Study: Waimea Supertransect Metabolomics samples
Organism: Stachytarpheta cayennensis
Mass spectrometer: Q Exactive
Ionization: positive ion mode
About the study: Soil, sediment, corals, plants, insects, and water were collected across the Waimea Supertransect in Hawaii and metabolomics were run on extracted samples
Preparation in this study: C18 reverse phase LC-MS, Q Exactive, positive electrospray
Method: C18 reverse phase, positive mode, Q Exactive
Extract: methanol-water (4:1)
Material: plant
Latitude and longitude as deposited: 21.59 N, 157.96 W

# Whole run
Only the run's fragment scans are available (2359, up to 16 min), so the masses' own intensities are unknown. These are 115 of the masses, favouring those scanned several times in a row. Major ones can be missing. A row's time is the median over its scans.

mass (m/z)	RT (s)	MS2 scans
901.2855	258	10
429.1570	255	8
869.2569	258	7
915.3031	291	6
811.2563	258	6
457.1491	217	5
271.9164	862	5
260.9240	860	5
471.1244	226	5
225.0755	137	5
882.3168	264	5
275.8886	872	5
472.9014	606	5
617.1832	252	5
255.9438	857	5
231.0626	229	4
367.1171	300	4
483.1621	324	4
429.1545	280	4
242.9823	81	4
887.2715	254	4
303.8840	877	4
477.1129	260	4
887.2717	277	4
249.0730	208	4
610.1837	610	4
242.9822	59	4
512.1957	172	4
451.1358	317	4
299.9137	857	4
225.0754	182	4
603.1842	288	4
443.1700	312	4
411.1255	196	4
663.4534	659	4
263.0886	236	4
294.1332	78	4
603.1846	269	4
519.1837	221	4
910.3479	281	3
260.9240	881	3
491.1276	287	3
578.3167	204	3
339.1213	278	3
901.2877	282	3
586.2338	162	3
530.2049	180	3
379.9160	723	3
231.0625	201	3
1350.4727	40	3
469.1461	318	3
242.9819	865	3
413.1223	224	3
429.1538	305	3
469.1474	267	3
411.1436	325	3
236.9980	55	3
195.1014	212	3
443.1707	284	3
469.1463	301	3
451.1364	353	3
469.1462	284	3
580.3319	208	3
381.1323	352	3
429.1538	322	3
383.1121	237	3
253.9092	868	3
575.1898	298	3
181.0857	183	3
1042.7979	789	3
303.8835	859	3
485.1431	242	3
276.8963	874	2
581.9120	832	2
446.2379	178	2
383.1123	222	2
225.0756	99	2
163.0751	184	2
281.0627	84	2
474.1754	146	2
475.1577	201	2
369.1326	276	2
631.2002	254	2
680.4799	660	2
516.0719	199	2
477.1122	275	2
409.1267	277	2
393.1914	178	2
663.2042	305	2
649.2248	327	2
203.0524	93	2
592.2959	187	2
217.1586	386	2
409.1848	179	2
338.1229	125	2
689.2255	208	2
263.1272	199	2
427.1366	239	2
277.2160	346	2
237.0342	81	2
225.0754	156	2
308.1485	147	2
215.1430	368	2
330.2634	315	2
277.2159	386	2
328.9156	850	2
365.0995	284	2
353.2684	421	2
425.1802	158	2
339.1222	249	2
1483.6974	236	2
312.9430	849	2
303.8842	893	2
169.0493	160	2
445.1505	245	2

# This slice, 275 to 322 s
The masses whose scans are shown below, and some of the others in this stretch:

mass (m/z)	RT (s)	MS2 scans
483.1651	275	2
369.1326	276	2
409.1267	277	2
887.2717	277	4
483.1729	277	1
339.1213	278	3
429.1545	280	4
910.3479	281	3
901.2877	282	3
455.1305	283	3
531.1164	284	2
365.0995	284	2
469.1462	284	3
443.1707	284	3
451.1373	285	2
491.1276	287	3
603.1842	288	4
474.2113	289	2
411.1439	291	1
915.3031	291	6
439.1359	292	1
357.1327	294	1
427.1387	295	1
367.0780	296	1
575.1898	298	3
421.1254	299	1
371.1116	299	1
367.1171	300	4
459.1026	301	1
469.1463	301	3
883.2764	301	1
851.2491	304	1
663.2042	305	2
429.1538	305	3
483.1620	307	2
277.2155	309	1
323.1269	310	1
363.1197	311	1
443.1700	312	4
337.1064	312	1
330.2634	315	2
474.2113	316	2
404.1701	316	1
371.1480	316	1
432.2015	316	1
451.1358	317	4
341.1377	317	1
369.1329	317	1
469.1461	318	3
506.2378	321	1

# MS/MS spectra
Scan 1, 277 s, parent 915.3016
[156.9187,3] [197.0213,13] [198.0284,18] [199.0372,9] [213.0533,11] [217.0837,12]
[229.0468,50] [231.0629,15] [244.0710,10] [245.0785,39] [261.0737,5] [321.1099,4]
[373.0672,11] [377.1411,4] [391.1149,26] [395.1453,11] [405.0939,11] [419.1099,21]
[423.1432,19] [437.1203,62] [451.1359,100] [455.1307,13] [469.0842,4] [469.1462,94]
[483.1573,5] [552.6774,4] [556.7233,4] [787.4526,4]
Best ion formula, uncertain: C46H52NaO18+.
Peaks: 197.0213: C10H6NaO3+ | 198.0284: C10H7NaO3+• | 199.0372: C10H8NaO3+ | 213.0533: C11H10NaO3+ | 217.0837: C11H14NaO3+ | 229.0468: C11H10NaO4+ | 231.0629: C11H12NaO4+ | 244.0710: C12H13NaO4+• | 245.0785: C12H14NaO4+ | 261.0737: C12H14NaO5+ | 321.1099: C18H18NaO4+ | 377.1411: C14H26NaO10+ | 391.1149: C21H20NaO6+ | 405.0939: C21H18NaO7+ | 419.1099: C22H20NaO7+ | 423.1432: C24H23O7+ | 437.1203: C22H22NaO8+ | 451.1359: C23H24NaO8+ | 455.1307: C22H24NaO9+ | 469.1462: C23H26NaO9+

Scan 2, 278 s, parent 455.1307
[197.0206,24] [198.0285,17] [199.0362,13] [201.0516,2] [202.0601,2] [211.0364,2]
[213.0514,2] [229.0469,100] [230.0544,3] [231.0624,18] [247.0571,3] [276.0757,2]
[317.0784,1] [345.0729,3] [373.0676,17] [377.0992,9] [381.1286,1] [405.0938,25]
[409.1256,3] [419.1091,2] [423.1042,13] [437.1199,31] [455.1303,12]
Best ion formula, uncertain: C22H24NaO9+.
Peaks: 197.0206: C10H6NaO3+ | 198.0285: C10H7NaO3+• | 199.0362: C10H8NaO3+ | 229.0469: C11H10NaO4+ | 231.0624: C11H12NaO4+ | 377.0992: C20H18NaO6+ (C2H6O3 lost) | 423.1042: C21H20NaO8+ (CH4O lost) | 437.1199: C22H22NaO8+ (H2O lost) | 455.1303: C22H24NaO9+ (precursor)

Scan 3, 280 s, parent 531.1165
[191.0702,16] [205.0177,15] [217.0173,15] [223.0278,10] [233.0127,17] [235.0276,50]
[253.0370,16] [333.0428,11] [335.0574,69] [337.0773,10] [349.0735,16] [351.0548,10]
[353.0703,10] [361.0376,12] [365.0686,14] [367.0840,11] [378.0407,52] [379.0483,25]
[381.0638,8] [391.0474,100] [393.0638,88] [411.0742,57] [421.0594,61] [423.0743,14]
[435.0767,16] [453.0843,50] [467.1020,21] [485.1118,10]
Precursor loses CH2O2 + H2O to 467.1020, C6H12O6 to 351.0548. Formula: undetermined. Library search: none.

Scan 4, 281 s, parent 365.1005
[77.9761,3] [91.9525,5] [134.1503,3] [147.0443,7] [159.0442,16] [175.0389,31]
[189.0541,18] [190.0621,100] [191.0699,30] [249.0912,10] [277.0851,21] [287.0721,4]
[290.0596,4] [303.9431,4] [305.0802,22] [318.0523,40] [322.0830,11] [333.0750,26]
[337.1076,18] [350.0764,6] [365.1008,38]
Precursor loses CH4O to 333.0750, C2H4O2 to 305.0802. Ranked ion formulas (unconfirmed): C13H21N2O8S+, score 0.12. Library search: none.

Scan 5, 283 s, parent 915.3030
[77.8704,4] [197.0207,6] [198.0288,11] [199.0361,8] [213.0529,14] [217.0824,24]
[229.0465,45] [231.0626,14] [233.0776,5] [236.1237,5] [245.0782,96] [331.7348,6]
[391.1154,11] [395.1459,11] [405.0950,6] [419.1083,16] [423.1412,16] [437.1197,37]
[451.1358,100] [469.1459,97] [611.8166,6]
Best ion formula, uncertain: C46H52NaO18+.
Peaks: 197.0207: C10H6NaO3+ | 198.0288: C10H7NaO3+• | 199.0361: C10H8NaO3+ | 213.0529: C11H10NaO3+ | 229.0465: C11H10NaO4+ | 231.0626: C11H12NaO4+ | 233.0776: C11H14NaO4+ | 245.0782: C12H14NaO4+ | 391.1154: C21H20NaO6+ | 395.1459: C21H24NaO6+ | 405.0950: C21H18NaO7+ | 423.1412: C22H24NaO7+ | 437.1197: C22H22NaO8+ | 451.1358: C23H24NaO8+ | 469.1459: C23H26NaO9+

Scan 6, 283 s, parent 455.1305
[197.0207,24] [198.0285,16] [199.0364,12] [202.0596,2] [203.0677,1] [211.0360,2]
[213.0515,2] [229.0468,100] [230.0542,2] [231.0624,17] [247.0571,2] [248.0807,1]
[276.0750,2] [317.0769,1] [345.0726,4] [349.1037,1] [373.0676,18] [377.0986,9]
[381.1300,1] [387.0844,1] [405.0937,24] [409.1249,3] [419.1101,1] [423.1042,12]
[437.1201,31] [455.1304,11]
Best ion formula, uncertain: C22H24NaO9+.
Peaks: 197.0207: C10H6NaO3+ | 198.0285: C10H7NaO3+• | 199.0364: C10H8NaO3+ | 229.0468: C11H10NaO4+ | 231.0624: C11H12NaO4+ | 377.0986: C20H18NaO6+ (C2H6O3 lost) | 423.1042: C21H20NaO8+ (CH4O lost) | 437.1201: C22H22NaO8+ (H2O lost) | 455.1304: C22H24NaO9+ (precursor)

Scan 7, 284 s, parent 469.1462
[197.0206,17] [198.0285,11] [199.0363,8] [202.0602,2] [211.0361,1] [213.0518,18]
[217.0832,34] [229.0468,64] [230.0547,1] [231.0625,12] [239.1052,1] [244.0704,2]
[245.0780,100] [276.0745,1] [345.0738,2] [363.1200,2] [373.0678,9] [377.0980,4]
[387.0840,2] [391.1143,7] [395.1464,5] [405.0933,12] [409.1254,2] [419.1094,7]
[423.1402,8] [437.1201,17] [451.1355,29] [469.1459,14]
Best ion formula, uncertain: C23H26NaO9+. Possibly formed in the source.
Peaks: 197.0206: C10H6NaO3+ | 198.0285: C10H7NaO3+• | 199.0363: C10H8NaO3+ | 213.0518: C11H10NaO3+ | 217.0832: C11H14NaO3+ | 229.0468: C11H10NaO4+ | 231.0625: C11H12NaO4+ | 245.0780: C12H14NaO4+ | 391.1143: C21H20NaO6+ (C2H6O3 lost) | 395.1464: C21H24NaO6+ (C2H2O3 lost) | 437.1201: C22H22NaO8+ (CH4O lost) | 451.1355: C23H24NaO8+ (H2O lost) | 469.1459: C23H26NaO9+ (precursor)

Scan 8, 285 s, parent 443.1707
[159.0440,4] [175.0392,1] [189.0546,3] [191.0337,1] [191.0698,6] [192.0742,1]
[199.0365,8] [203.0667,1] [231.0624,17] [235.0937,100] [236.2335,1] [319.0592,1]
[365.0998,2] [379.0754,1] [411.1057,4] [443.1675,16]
Formula: undetermined. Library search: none.

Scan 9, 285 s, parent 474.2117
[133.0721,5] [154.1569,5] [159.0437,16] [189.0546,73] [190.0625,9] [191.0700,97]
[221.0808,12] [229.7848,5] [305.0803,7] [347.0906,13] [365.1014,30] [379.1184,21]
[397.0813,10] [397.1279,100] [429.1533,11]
[M+NH4]+ of C25H28O8; a weak lead is CCOC(=O)C=Cc1ccc(OCOc2ccc(C=CC(=O)OCC)cc2OC)c(OC)c1 or something close to it. Likely class: Cinnamic acids and derivatives.
Peaks: 159.0437: C10H7O2+ | 189.0546: C11H9O3+ | 191.0700: C11H11O3+ | 221.0808: C12H13O4+ | 379.1184: C22H19O6+ | 397.1279: C22H21O7+ | 429.1533: C23H25O8+ (C2H7N lost)

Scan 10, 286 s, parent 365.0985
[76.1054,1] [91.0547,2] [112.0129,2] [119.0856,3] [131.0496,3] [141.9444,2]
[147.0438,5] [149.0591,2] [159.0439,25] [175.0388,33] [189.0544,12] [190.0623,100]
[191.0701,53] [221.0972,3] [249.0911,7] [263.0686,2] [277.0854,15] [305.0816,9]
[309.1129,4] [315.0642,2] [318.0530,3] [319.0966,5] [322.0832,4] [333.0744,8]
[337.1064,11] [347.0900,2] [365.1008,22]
Ranked ion formulas (unconfirmed): C19H18NaO6+, score 0.23. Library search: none.

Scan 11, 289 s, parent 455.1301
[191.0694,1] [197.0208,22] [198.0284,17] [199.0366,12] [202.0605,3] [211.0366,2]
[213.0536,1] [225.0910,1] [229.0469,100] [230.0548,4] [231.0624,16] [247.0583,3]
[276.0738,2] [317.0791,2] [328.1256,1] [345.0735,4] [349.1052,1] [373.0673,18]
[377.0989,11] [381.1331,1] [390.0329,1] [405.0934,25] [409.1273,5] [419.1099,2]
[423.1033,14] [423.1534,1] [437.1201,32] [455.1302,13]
Best ion formula, uncertain: C22H24NaO9+.
Peaks: 197.0208: C10H6NaO3+ | 198.0284: C10H7NaO3+• | 199.0366: C10H8NaO3+ | 229.0469: C11H10NaO4+ | 231.0624: C11H12NaO4+ | 377.0989: C20H18NaO6+ (C2H6O3 lost) | 437.1201: C22H22NaO8+ (H2O lost) | 455.1302: C22H24NaO9+ (precursor)

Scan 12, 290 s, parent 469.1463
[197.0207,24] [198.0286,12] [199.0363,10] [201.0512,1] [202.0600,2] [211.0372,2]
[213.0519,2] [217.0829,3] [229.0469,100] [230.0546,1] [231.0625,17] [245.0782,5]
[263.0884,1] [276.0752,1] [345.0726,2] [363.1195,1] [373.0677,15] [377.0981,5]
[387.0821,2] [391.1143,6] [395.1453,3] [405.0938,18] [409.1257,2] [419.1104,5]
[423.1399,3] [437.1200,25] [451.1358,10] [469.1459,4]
Best ion formula, uncertain: C23H26NaO9+. Possibly formed in the source.
Peaks: 197.0207: C10H6NaO3+ | 198.0286: C10H7NaO3+• | 199.0363: C10H8NaO3+ | 229.0469: C11H10NaO4+ | 231.0625: C11H12NaO4+ | 245.0782: C12H14NaO4+ | 391.1143: C21H20NaO6+ (C2H6O3 lost) | 437.1200: C22H22NaO8+ (CH4O lost) | 451.1358: C23H24NaO8+ (H2O lost) | 469.1459: C23H26NaO9+ (precursor)

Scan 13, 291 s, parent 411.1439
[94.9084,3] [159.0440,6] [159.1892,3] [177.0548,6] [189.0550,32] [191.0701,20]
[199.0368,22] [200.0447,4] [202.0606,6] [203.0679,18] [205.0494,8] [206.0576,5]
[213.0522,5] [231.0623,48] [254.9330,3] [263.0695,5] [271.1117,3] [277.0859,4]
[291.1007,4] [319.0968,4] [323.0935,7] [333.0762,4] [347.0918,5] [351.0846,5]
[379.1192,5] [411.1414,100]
Formula: undetermined. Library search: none.

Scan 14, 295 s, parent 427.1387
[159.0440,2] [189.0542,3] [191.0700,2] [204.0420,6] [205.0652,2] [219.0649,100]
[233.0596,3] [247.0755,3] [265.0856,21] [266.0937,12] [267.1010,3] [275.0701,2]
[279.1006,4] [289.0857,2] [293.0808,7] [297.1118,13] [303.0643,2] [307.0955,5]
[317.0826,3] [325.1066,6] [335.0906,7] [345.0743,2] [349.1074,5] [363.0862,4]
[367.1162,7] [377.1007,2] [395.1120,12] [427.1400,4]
Best ion formula, uncertain: C23H23O8+.
Peaks: 219.0649: C12H11O4+ | 265.0856: C17H13O3+ | 266.0937: C17H14O3+• | 293.0808: C18H13O4+ | 297.1118: C18H17O4+ | 325.1066: C19H17O5+ | 335.0906: C20H15O5+ (C3H8O3 lost) | 349.1074: C21H17O5+ (C2H6O3 lost) | 395.1120: C22H19O7+ (CH4O lost) | 427.1400: C23H23O8+ (precursor)

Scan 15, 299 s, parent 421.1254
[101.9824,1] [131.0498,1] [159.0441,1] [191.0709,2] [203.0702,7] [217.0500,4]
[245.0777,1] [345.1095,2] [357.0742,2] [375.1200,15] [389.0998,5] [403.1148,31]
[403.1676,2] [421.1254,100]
Likely formula C22H22O7 ([M+Na]+, ion C22H22NaO7+).
Peaks: 191.0709: C11H11O3+ | 203.0702: C12H11O3+ | 217.0500: C12H9O4+ | 345.1095: C20H18NaO4+ (C2H4O3 lost) | 375.1200: C21H20NaO5+ (CH2O2 lost) | 389.0998: C21H18NaO6+ (CH4O lost) | 403.1148: C22H20NaO6+ (H2O lost) | 421.1254: C22H22NaO7+ (precursor)

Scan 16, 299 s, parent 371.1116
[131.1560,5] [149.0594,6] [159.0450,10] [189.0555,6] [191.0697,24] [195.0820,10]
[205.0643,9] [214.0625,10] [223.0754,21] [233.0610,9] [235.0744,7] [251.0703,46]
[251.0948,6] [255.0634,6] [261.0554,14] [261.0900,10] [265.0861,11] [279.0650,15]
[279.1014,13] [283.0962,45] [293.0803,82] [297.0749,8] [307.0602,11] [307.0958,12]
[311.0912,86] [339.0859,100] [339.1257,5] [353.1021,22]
Best ion formula, uncertain: C20H19O7+.
Peaks: 149.0594: C9H9O2+ | 159.0450: C10H7O2+ | 189.0555: C11H9O3+ | 191.0697: C11H11O3+ | 205.0643: C15H9O+ | 223.0754: C15H11O2+ | 251.0703: C16H11O3+ | 261.0554: C17H9O3+ | 265.0861: C17H13O3+ | 279.0650: C17H11O4+ (C3H8O3 lost) | 279.1014: C18H15O3+ (C2H4O4 lost) | 283.0962: C17H15O4+ (C3H4O3 lost) | 293.0803: C18H13O4+ (C2H6O3 lost) | 297.0749: C17H13O5+ (C3H6O2 lost) | 307.0602: C18H11O5+ | 307.0958: C19H15O4+ (CH2O2 + H2O lost) | 311.0912: C18H15O5+ (C2H4O2 lost) | 339.0859: C19H15O6+ (CH4O lost) | 353.1021: C20H17O6+ (H2O lost)

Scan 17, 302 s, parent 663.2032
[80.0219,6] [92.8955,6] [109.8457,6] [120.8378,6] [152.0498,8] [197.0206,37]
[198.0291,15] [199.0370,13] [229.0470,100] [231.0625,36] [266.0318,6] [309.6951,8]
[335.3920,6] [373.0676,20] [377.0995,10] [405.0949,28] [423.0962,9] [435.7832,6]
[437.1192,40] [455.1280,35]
Likely formula C33H36O13 ([M+Na]+, ion C33H36NaO13+).
Peaks: 197.0206: C10H6NaO3+ | 198.0291: C10H7NaO3+• | 199.0370: C10H8NaO3+ | 229.0470: C11H10NaO4+ | 231.0625: C11H12NaO4+ | 373.0676: C20H14NaO6+ | 377.0995: C20H18NaO6+ | 405.0949: C21H18NaO7+

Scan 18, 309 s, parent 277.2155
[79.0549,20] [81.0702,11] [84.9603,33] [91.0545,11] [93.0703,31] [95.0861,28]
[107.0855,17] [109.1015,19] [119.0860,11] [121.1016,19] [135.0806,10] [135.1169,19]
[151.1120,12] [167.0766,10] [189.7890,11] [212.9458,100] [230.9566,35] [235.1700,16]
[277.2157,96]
The ion is C18H29O2+.
Peaks: 79.0549: C6H7+ | 81.0702: C6H9+ | 91.0545: C7H7+ | 93.0703: C7H9+ | 95.0861: C7H11+ | 107.0855: C8H11+ | 109.1015: C8H13+ | 119.0860: C9H11+ | 121.1016: C9H13+ | 135.0806: C9H11O+ | 135.1169: C10H15+ | 151.1120: C10H15O+ | 235.1700: C15H23O2+ (C3H6 lost) | 277.2157: C18H29O2+ (precursor)

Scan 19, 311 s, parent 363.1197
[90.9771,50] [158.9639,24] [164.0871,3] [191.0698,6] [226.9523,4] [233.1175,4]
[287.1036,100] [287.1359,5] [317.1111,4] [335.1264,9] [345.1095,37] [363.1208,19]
Likely formula C20H20O5 ([M+Na]+, ion C20H20NaO5+).
Peaks: 191.0698: C11H11O3+ | 287.1036: C18H16NaO2+ (C2H4O3 lost) | 335.1264: C19H20NaO4+ (CO lost) | 345.1095: C20H18NaO4+ (H2O lost) | 363.1208: C20H20NaO5+ (precursor)

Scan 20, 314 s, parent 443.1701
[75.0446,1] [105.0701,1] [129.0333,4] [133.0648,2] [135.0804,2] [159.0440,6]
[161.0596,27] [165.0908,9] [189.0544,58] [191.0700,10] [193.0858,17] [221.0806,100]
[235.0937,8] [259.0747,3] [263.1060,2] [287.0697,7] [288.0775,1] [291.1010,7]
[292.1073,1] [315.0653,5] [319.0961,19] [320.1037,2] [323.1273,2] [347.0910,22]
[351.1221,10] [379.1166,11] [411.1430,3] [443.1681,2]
Best ion formula, uncertain: C24H27O8+.
Peaks: 159.0440: C10H7O2+ | 161.0596: C10H9O2+ | 165.0908: C10H13O2+ | 189.0544: C11H9O3+ | 191.0700: C11H11O3+ | 193.0858: C11H13O3+ | 221.0806: C12H13O4+ | 291.1010: C19H15O3+ | 347.0910: C21H15O5+ | 351.1221: C21H19O5+ (C3H8O3 lost) | 443.1681: C24H27O8+ (precursor)

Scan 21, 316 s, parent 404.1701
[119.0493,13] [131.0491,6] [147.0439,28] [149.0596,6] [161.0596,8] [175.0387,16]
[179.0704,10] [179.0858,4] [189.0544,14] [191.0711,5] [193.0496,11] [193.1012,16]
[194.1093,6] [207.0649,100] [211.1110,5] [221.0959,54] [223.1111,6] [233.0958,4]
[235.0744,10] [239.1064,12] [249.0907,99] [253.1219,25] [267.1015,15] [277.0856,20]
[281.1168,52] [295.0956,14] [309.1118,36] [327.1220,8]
Likely formula C21H22O7 ([M+NH4]+, ion C21H26NO7+).
Peaks: 119.0493: C8H7O+ | 131.0491: C9H7O+ | 147.0439: C9H7O2+ | 149.0596: C9H9O2+ | 161.0596: C10H9O2+ | 175.0387: C10H7O3+ | 179.0704: C10H11O3+ | 189.0544: C11H9O3+ | 191.0711: C11H11O3+ | 193.0496: C10H9O4+ | 193.1012: C15H13+ | 207.0649: C11H11O4+ | 211.1110: C15H15O+ | 221.0959: C16H13O+ | 223.1111: C16H15O+ | 239.1064: C16H15O2+ | 253.1219: C17H17O2+ | 267.1015: C17H15O3+ | 277.0856: C18H13O3+ | 281.1168: C18H17O3+ | 295.0956: C18H15O4+ | 309.1118: C19H17O4+ | 327.1220: C19H19O5+ (C2H7NO2 lost)

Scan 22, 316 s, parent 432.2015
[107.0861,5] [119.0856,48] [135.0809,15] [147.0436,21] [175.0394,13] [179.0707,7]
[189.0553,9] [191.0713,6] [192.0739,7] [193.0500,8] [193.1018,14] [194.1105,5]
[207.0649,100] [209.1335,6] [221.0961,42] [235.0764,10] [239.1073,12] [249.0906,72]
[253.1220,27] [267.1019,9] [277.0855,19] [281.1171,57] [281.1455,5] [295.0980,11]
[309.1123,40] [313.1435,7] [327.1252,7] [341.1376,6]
Reads as calcium adduct ion (CaC17H34N3O7+).

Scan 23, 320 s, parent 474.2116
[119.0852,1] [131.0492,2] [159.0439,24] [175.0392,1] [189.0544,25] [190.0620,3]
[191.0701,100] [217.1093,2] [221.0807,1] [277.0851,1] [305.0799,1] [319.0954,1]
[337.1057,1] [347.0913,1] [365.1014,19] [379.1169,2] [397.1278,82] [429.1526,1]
[M+NH4]+ of C25H28O8; a weak lead is CCOC(=O)C=Cc1ccc(OCOc2ccc(C=CC(=O)OCC)cc2OC)c(OC)c1 or something close to it. Likely class: Cinnamic acids and derivatives.
Peaks: 159.0439: C10H7O2+ | 189.0544: C11H9O3+ | 191.0701: C11H11O3+ | 397.1278: C22H21O7+

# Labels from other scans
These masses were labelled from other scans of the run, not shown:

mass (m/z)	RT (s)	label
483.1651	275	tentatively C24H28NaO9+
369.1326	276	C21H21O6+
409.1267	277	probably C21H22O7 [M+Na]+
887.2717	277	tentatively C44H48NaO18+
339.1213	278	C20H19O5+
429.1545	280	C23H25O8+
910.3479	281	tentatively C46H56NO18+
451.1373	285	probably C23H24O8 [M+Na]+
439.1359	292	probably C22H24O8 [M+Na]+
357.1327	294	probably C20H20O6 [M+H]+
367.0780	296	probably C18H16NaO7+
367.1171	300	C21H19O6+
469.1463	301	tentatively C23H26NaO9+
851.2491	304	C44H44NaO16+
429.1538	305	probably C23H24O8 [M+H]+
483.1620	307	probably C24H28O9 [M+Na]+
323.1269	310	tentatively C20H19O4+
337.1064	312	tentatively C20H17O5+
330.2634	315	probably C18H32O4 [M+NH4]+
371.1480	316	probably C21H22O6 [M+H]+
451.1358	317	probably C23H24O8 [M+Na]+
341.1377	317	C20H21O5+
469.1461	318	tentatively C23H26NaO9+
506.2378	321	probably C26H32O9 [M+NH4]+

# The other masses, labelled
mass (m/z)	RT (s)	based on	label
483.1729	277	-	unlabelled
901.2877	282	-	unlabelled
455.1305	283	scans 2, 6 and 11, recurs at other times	tentatively C22H24NaO9+ (perhaps background, or a peak's tail)
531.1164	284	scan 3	unlabelled
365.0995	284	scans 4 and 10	unlabelled
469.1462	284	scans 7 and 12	tentatively C23H26NaO9+
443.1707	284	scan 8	unlabelled
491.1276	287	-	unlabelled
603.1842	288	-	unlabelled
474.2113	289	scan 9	tentatively CCOC(=O)C=Cc1ccc(OCOc2ccc(C=CC(=O)OCC)cc2OC)c(OC)c1 or an isomer, C25H28O8 [M+NH4]+
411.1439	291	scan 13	unlabelled
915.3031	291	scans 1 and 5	tentatively C46H52NaO18+
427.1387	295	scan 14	tentatively C23H23O8+
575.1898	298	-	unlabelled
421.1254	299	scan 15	probably C22H22O7 [M+Na]+
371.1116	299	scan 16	tentatively C20H19O7+
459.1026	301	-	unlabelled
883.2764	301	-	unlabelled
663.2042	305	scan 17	probably C33H36O13 [M+Na]+
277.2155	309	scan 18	C18H29O2+
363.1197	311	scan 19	probably C20H20O5 [M+Na]+
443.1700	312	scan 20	tentatively C24H27O8+
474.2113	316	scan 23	tentatively CCOC(=O)C=Cc1ccc(OCOc2ccc(C=CC(=O)OCC)cc2OC)c(OC)c1 or an isomer, C25H28O8 [M+NH4]+
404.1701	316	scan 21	probably C21H22O7 [M+NH4]+
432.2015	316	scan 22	probably a calcium adduct ion
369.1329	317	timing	probably [M+H-H2O]+ of the molecule that gives 404.1701 (C21H22O7)

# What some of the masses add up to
- At 316 s, 2 masses probably come from one molecule, C21H22O7: 404.1701 [M+NH4]+ and 369.1329 [M+H-H2O]+.